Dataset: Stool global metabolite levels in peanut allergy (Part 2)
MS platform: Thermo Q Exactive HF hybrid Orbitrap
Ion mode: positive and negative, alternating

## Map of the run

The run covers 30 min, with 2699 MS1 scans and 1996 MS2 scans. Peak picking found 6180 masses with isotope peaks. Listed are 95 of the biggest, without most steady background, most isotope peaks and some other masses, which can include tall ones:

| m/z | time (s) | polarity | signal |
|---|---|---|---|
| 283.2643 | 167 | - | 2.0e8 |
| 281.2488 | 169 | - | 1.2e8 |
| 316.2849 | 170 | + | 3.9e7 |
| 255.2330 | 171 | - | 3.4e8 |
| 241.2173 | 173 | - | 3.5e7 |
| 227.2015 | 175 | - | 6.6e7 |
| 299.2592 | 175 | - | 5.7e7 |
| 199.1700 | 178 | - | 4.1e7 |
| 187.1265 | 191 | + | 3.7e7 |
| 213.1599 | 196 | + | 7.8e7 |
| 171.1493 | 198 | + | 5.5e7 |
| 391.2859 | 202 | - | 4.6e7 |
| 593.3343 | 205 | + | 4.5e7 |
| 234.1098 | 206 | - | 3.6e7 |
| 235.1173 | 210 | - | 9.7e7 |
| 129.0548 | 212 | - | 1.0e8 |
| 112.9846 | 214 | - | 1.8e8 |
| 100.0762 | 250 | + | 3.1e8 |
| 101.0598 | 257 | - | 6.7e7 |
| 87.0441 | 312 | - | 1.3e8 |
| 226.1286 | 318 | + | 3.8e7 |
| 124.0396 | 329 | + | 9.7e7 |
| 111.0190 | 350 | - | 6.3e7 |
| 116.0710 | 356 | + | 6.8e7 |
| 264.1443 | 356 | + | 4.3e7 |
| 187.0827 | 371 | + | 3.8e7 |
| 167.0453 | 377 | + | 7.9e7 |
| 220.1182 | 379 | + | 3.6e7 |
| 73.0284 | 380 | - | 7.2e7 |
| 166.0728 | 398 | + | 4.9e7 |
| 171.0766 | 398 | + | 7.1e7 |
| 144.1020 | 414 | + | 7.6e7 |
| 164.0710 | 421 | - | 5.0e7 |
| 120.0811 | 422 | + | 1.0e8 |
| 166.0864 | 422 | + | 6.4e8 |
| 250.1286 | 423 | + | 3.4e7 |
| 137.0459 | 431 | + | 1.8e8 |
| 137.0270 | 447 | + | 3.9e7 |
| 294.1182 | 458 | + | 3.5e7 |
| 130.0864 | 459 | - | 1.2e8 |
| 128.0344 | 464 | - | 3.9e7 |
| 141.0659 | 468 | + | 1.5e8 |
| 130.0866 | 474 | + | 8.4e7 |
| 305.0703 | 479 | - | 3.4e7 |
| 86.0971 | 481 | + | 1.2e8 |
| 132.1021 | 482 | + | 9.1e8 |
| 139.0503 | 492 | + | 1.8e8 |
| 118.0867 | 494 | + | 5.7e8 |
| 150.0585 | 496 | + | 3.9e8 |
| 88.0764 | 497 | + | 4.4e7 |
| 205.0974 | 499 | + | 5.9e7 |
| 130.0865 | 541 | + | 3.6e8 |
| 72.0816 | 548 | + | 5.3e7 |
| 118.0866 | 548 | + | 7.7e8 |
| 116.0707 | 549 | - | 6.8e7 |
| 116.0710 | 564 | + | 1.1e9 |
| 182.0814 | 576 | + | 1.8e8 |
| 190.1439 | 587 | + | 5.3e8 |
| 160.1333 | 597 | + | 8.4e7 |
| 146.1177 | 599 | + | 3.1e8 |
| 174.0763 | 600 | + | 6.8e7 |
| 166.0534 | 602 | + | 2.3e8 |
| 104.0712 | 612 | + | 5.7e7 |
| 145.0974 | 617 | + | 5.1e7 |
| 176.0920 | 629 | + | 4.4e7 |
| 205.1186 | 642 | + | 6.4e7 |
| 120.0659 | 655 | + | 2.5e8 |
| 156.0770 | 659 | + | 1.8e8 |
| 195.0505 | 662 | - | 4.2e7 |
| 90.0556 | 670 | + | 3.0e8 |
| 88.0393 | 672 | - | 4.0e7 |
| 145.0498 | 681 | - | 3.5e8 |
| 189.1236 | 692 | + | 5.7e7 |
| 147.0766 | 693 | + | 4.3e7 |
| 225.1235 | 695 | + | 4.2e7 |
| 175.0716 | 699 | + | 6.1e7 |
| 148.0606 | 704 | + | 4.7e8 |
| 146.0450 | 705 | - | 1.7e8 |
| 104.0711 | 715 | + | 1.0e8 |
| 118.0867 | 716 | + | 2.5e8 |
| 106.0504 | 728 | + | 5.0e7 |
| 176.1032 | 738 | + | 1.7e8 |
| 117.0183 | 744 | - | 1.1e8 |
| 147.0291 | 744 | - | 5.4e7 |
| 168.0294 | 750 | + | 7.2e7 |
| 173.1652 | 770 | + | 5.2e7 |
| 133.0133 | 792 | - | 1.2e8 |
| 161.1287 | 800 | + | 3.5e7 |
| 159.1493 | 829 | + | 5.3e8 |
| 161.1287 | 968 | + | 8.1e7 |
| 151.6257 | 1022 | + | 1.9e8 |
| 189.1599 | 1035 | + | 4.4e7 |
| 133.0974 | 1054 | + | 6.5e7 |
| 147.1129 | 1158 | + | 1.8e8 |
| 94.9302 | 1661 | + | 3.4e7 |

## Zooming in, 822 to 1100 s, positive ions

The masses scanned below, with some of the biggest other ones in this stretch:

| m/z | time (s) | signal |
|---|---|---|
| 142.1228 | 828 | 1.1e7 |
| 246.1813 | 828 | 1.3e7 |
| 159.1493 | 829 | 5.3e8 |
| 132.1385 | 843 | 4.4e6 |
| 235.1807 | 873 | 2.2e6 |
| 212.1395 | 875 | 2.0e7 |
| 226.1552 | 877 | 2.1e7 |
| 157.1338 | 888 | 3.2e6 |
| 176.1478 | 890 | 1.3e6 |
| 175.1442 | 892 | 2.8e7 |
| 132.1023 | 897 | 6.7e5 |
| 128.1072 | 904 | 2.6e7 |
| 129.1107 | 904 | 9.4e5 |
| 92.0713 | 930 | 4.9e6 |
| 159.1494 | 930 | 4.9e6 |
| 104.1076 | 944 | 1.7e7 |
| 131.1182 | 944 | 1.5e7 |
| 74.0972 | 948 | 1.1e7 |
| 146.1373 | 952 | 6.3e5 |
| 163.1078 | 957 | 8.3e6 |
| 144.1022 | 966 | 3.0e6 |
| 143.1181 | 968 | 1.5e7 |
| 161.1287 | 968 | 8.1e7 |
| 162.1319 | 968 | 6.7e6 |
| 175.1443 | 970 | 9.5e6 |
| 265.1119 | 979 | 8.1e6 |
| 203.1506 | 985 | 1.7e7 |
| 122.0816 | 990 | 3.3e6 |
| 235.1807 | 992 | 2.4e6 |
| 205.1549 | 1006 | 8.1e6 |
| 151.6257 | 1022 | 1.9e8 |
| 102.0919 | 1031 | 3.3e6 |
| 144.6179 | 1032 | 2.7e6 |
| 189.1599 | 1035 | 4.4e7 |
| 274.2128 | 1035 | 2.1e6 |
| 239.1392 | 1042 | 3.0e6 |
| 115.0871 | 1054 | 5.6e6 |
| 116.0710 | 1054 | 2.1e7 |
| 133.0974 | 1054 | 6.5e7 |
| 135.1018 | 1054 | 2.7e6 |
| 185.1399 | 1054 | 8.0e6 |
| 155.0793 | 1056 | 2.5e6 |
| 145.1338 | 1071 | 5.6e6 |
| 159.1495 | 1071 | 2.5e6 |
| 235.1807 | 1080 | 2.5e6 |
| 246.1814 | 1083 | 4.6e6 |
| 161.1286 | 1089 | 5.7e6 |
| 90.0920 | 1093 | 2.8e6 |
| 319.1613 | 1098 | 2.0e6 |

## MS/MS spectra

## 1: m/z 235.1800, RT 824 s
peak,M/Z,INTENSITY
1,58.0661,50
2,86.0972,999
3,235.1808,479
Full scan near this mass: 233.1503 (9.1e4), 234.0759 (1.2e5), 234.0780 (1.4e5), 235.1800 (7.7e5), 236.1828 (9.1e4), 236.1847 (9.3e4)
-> Ion C14H23N2O+, likely [M+H]+ of C14H22N2O; structure open.
Peaks: 58.0661 = C3H8N+; 86.0972 = C5H12N+; 235.1808 = precursor

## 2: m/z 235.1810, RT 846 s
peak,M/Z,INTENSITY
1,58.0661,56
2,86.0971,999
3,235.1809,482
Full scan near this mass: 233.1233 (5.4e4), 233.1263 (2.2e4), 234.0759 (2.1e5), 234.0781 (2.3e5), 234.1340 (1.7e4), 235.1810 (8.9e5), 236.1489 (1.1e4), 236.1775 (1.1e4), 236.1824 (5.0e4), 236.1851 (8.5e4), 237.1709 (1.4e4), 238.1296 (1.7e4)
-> Ion C14H23N2O+, likely [M+H]+ of C14H22N2O; structure open.
Peaks: 58.0661 = C3H8N+; 86.0971 = C5H12N+; 235.1809 = precursor

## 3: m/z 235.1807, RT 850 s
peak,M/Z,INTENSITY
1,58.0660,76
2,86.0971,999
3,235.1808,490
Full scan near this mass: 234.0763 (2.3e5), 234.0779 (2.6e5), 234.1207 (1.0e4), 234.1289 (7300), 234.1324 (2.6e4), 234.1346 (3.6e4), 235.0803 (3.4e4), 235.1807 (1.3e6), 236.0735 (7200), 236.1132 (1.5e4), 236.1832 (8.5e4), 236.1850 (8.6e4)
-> Ion C14H23N2O+, likely [M+H]+ of C14H22N2O; structure open.
Peaks: 58.0660 = C3H8N+; 86.0971 = C5H12N+; 235.1808 = precursor

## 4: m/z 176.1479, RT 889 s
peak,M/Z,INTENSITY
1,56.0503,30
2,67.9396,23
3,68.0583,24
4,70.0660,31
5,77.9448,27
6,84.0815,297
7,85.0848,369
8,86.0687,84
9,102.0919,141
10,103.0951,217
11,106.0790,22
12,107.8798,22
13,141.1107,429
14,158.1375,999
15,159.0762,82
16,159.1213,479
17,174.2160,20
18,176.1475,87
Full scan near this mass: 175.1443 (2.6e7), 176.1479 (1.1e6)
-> Losses from the precursor: NH3 to 159.1213, H2O to 158.1375, H2O + NH3 to 141.1107, C3H9NO2 to 85.0848. Formula: undetermined. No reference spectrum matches.

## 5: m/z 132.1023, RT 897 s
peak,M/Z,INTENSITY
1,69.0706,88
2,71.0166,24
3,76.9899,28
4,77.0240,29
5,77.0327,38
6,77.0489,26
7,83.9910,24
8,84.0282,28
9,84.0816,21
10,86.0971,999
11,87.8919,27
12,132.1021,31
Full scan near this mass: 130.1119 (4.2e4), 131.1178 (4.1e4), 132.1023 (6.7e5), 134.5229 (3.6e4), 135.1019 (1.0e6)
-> Ion C6H14NO2+, likely [M+H]+ of C6H13NO2; structure open. Class: Carboxylic acids and derivatives.
Peaks: 69.0706 = C5H9+; 86.0971 = C5H12N+; 132.1021 = precursor

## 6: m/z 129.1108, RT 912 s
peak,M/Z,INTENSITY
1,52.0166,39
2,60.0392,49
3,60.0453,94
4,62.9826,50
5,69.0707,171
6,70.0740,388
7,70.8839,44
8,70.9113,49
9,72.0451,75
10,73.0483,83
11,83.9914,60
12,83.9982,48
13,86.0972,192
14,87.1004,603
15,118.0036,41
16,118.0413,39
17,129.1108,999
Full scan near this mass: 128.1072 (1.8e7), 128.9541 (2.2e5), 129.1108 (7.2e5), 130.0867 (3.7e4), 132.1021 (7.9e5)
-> Losses from the precursor: C2H2O to 87.1004, C4H8 to 73.0483. Formula: undetermined. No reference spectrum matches.

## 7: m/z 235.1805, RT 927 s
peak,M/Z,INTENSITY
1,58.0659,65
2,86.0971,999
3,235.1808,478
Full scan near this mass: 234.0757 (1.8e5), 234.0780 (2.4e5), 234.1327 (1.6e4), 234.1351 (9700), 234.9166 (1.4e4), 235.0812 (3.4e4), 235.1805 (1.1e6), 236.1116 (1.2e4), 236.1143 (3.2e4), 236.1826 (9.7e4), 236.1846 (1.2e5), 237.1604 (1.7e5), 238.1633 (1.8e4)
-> Ion C14H23N2O+, likely [M+H]+ of C14H22N2O; structure open.
Peaks: 58.0659 = C3H8N+; 86.0971 = C5H12N+; 235.1808 = precursor

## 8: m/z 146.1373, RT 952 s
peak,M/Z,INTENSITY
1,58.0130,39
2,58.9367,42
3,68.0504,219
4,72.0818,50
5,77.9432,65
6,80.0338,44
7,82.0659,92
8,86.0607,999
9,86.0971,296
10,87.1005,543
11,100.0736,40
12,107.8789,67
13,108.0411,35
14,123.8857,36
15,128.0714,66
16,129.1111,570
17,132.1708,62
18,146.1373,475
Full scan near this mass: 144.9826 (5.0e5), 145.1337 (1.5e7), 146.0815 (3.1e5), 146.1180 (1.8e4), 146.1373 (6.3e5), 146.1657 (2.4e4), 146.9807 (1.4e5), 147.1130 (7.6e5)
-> Losses from the precursor: NH3 to 129.1111. Formula: undetermined. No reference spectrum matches.

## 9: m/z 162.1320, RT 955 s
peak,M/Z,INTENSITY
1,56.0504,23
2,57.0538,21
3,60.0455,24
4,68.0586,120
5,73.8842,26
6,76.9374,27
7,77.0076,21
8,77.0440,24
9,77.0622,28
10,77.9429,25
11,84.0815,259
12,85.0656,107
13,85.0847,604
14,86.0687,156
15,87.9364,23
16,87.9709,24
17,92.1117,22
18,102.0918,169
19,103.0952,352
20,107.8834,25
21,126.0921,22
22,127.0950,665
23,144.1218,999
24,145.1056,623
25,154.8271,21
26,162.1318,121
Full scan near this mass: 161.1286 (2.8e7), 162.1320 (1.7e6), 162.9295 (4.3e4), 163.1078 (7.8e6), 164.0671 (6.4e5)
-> The ion is C7H17N2O2+. What was isolated is the M+1 isotope of that ion.

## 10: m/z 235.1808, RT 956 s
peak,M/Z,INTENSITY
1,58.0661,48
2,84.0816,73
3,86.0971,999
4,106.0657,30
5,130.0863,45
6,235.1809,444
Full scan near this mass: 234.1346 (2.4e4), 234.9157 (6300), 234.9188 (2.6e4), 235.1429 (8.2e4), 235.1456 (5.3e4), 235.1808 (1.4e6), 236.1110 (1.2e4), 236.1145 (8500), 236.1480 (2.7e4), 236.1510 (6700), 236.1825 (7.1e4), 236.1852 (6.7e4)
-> Ion C14H23N2O+, likely [M+H]+ of C14H22N2O; structure open.
Peaks: 58.0661 = C3H8N+; 84.0816 = C5H10N+; 86.0971 = C5H12N+; 235.1809 = precursor

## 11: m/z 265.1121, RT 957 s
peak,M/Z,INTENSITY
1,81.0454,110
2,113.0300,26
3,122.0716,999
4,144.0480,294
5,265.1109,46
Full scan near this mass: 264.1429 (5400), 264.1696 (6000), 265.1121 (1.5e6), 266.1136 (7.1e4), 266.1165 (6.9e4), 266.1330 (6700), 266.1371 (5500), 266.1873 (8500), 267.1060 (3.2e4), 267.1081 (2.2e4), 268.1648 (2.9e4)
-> The ion is C12H17N4OS+. Class: Diazines.
Peaks: 81.0454 = C4H5N2+; 122.0716 = C6H8N3+; 144.0480 = C6H10NOS+; 265.1109 = precursor

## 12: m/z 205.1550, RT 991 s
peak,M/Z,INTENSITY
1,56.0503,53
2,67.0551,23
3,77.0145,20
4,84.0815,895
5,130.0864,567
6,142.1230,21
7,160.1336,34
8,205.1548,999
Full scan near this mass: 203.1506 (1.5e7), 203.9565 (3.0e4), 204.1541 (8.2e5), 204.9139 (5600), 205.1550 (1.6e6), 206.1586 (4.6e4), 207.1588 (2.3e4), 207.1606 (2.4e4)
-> Ion C9H21N2O3+, likely [M+H]+ of C9H20N2O3; structure open. Class: Carboxylic acids and derivatives.
Peaks: 56.0503 = C3H6N+; 84.0815 = C5H10N+; 130.0864 = C6H12NO2+; 205.1548 = precursor

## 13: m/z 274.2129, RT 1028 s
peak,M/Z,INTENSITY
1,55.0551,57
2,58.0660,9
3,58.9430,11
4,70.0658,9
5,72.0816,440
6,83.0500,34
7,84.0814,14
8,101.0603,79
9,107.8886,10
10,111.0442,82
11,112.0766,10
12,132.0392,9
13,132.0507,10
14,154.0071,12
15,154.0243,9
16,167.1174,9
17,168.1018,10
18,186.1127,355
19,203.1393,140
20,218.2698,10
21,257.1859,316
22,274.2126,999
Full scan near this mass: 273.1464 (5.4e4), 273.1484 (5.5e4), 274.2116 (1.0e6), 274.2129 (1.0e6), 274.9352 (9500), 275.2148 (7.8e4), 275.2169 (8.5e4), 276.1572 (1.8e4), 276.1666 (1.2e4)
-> Ion C13H28N3O3+, likely [M+H]+ of C13H27N3O3; structure open.
Peaks: 55.0551 = C4H7+; 72.0816 = C4H10N+; 83.0500 = C5H7O+; 101.0603 = C5H9O2+; 111.0442 = C6H7O2+; 186.1127 = C9H16NO3+; 203.1393 = C9H19N2O3+; 257.1859 = C13H25N2O3+; 274.2126 = precursor
Chance of each structure for C13H27N3O3 [M+H]+: NCCCCNCCCNC(=O)CCCCC(=O)O (in silico): 0.08; NCCCNCCCCNC(=O)CCCCC(=O)O (in silico): 0.08; other: 0.84

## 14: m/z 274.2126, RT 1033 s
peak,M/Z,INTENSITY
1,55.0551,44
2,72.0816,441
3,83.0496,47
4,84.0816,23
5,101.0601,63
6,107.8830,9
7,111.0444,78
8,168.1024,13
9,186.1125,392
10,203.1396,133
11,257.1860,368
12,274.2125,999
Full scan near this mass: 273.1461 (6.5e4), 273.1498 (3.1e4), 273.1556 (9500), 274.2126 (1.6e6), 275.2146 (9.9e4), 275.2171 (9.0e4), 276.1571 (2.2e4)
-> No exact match. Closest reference: a known compound, CCCC(=O)NCCCCNCCCN ([M+H]+ 216.2070), shifted by +58.0055 (+C2H2O2). So [M+H]+ of C13H27N3O3. Treat the relationship as a lead only.
Peaks: 72.0816 = C4H10N+; 84.0816 = C5H10N+; 186.1125 = C9H16NO3+; 203.1396 = C9H19N2O3+; 257.1860 = C13H25N2O3+; 274.2125 = precursor

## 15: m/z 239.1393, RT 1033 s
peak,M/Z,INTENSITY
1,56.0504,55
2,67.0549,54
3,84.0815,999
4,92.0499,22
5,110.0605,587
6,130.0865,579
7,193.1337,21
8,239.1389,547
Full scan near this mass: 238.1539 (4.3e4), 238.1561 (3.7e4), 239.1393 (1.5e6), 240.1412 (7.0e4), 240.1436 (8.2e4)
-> The ion is C12H19N2O3+. Possibly formed in the source.
Peaks: 56.0504 = C3H6N+; 67.0549 = C5H7+; 84.0815 = C5H10N+; 110.0605 = C6H8NO+; 130.0865 = C6H12NO2+; 239.1389 = precursor

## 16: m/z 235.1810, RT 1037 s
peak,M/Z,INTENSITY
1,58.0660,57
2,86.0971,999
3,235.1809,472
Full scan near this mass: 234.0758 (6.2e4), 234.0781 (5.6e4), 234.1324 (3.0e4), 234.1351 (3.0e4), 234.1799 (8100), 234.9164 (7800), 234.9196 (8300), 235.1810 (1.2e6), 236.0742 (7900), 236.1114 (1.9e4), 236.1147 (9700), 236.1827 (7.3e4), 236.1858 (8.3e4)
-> Ion C14H23N2O+, likely [M+H]+ of C14H22N2O; structure open.
Peaks: 58.0660 = C3H8N+; 86.0971 = C5H12N+; 235.1809 = precursor

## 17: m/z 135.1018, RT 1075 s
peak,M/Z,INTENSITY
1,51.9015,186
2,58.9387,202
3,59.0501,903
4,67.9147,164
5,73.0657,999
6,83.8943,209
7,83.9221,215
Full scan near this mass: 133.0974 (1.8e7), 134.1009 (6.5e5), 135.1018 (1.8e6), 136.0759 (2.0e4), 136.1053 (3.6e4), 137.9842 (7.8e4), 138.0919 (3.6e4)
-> Ion C6H15O3+, likely [M+H]+ of C6H14O3; structure open.
Peaks: 59.0501 = C3H7O+; 73.0657 = C4H9O+
Chance of each structure for C6H14O3 [M+H]+: Diglyme, COCCOCCOC: 0.41; 1,2,6-Hexanetriol, OCCCCC(O)CO: 0.19; 2-(2-Ethoxyethoxy)ethanol, CCOCCOCCO: 0.06; other: 0.34

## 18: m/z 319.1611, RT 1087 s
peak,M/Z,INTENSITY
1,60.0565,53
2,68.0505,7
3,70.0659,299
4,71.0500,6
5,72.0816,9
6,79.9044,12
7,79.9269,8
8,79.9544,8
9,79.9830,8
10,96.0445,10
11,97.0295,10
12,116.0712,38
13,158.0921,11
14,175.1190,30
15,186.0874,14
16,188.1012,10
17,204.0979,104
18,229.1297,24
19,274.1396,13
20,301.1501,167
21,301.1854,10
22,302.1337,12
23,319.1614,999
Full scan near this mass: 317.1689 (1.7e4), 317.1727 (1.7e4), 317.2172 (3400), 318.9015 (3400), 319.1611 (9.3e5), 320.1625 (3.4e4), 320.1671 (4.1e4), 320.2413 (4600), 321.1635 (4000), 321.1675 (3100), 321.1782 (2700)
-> Ion C12H23N4O6+, likely [M+H]+ of C12H22N4O6; structure open. Class: Carboxylic acids and derivatives.
Peaks: 70.0659 = C4H8N+; 116.0712 = C5H10NO2+; 175.1190 = C6H15N4O2+; 186.0874 = C7H12N3O3+; 204.0979 = C7H14N3O4+; 229.1297 = C9H17N4O3+; 274.1396 = C11H20N3O5+; 301.1501 = C12H21N4O5+; 319.1614 = precursor
Chance of each structure for C12H22N4O6 [M+H]+: Imidazolone A, NC(CCCN=C1NC(=O)C(CC(O)C(O)CO)N1)C(=O)O: 0.12; NC1=NC(CC(O)C(O)CO)C(=O)N1CCCC(N)C(=O)O: 0.10; NC(CCCN=C1NC(C(=O)O)CC(C(O)CO)N1)C(=O)O (in silico): 0.03; NC(CCCN=C1NCC(C(=O)C(O)C(O)CO)N1)C(=O)O (in silico): 0.03; other: 0.72

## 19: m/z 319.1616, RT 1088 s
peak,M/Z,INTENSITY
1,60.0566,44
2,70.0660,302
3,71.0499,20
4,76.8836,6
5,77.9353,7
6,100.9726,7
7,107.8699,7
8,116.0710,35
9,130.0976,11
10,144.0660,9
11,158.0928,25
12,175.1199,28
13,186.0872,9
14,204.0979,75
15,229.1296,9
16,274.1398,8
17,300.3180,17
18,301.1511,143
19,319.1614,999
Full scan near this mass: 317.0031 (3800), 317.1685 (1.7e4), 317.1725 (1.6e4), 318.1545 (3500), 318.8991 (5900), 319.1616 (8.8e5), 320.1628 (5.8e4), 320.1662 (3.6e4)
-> Ion C12H23N4O6+, likely [M+H]+ of C12H22N4O6; structure open.
Peaks: 70.0660 = C4H8N+; 71.0499 = C4H7O+; 116.0710 = C5H10NO2+; 158.0928 = C6H12N3O2+; 175.1199 = C6H15N4O2+; 204.0979 = C7H14N3O4+; 301.1511 = C12H21N4O5+; 319.1614 = precursor
Chance of each structure for C12H22N4O6 [M+H]+: Imidazolone A, NC(CCCN=C1NC(=O)C(CC(O)C(O)CO)N1)C(=O)O: 0.12; NC1=NC(CC(O)C(O)CO)C(=O)N1CCCC(N)C(=O)O: 0.10; NC(CCCN=C1NC(C(=O)O)CC(C(O)CO)N1)C(=O)O (in silico): 0.03; NC(CCCN=C1NCC(C(=O)C(O)C(O)CO)N1)C(=O)O (in silico): 0.03; other: 0.72

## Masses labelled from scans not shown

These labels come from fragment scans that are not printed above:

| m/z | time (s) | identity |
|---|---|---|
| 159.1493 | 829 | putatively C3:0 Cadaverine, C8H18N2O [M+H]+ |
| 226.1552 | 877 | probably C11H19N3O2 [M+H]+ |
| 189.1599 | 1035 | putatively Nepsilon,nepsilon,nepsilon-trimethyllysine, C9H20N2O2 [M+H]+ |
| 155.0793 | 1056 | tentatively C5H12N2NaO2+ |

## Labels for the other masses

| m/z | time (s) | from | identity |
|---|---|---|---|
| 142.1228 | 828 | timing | probably [M+H-NH3]+ of the molecule that gives 159.1493 (putatively C3:0 Cadaverine) |
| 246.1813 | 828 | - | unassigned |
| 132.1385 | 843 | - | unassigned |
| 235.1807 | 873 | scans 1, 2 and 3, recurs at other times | probably C14H22N2O [M+H]+ (perhaps background, or a peak's tail) |
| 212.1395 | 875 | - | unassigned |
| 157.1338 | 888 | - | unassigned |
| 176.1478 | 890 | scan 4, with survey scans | probably an isotope peak of 175.1442 |
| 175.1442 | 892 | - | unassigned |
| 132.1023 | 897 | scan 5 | probably C6H13NO2 [M+H]+ |
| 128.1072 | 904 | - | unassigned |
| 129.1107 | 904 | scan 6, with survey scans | probably an isotope peak of 128.1072 |
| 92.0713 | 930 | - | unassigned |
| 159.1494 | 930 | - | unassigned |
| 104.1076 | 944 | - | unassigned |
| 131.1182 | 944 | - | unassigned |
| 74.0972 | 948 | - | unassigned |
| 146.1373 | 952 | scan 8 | unassigned |
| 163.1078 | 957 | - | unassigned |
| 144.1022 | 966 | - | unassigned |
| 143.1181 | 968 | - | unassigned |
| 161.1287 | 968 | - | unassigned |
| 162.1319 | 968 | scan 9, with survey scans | probably an isotope peak of 161.1287 |
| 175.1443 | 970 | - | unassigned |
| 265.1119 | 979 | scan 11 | C12H17N4OS+ |
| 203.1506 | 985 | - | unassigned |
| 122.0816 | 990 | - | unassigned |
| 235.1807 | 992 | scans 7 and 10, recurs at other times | probably C14H22N2O [M+H]+ (perhaps background, or a peak's tail) |
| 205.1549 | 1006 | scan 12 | probably C9H20N2O3 [M+H]+ |
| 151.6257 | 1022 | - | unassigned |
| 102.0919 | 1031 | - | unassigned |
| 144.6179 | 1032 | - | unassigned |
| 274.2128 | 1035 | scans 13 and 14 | probably C13H27N3O3 [M+H]+ |
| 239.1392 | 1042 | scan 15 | C12H19N2O3+ |
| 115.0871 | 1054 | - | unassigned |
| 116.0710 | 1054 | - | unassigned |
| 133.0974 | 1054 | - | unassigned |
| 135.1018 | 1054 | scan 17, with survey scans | probably an isotope peak of 133.0974, and not the ion that its scan alone suggests |
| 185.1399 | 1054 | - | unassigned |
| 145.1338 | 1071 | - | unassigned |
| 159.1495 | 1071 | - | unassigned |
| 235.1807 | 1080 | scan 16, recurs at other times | probably C14H22N2O [M+H]+ (perhaps background, or a peak's tail) |
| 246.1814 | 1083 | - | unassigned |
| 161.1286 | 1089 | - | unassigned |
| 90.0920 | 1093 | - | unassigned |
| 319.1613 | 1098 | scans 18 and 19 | probably C12H22N4O6 [M+H]+ |

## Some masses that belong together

- At 829 s, 2 masses probably come from one molecule, putatively C3:0 Cadaverine (C8H18N2O): 159.1493 [M+H]+ and 142.1228 [M+H-NH3]+.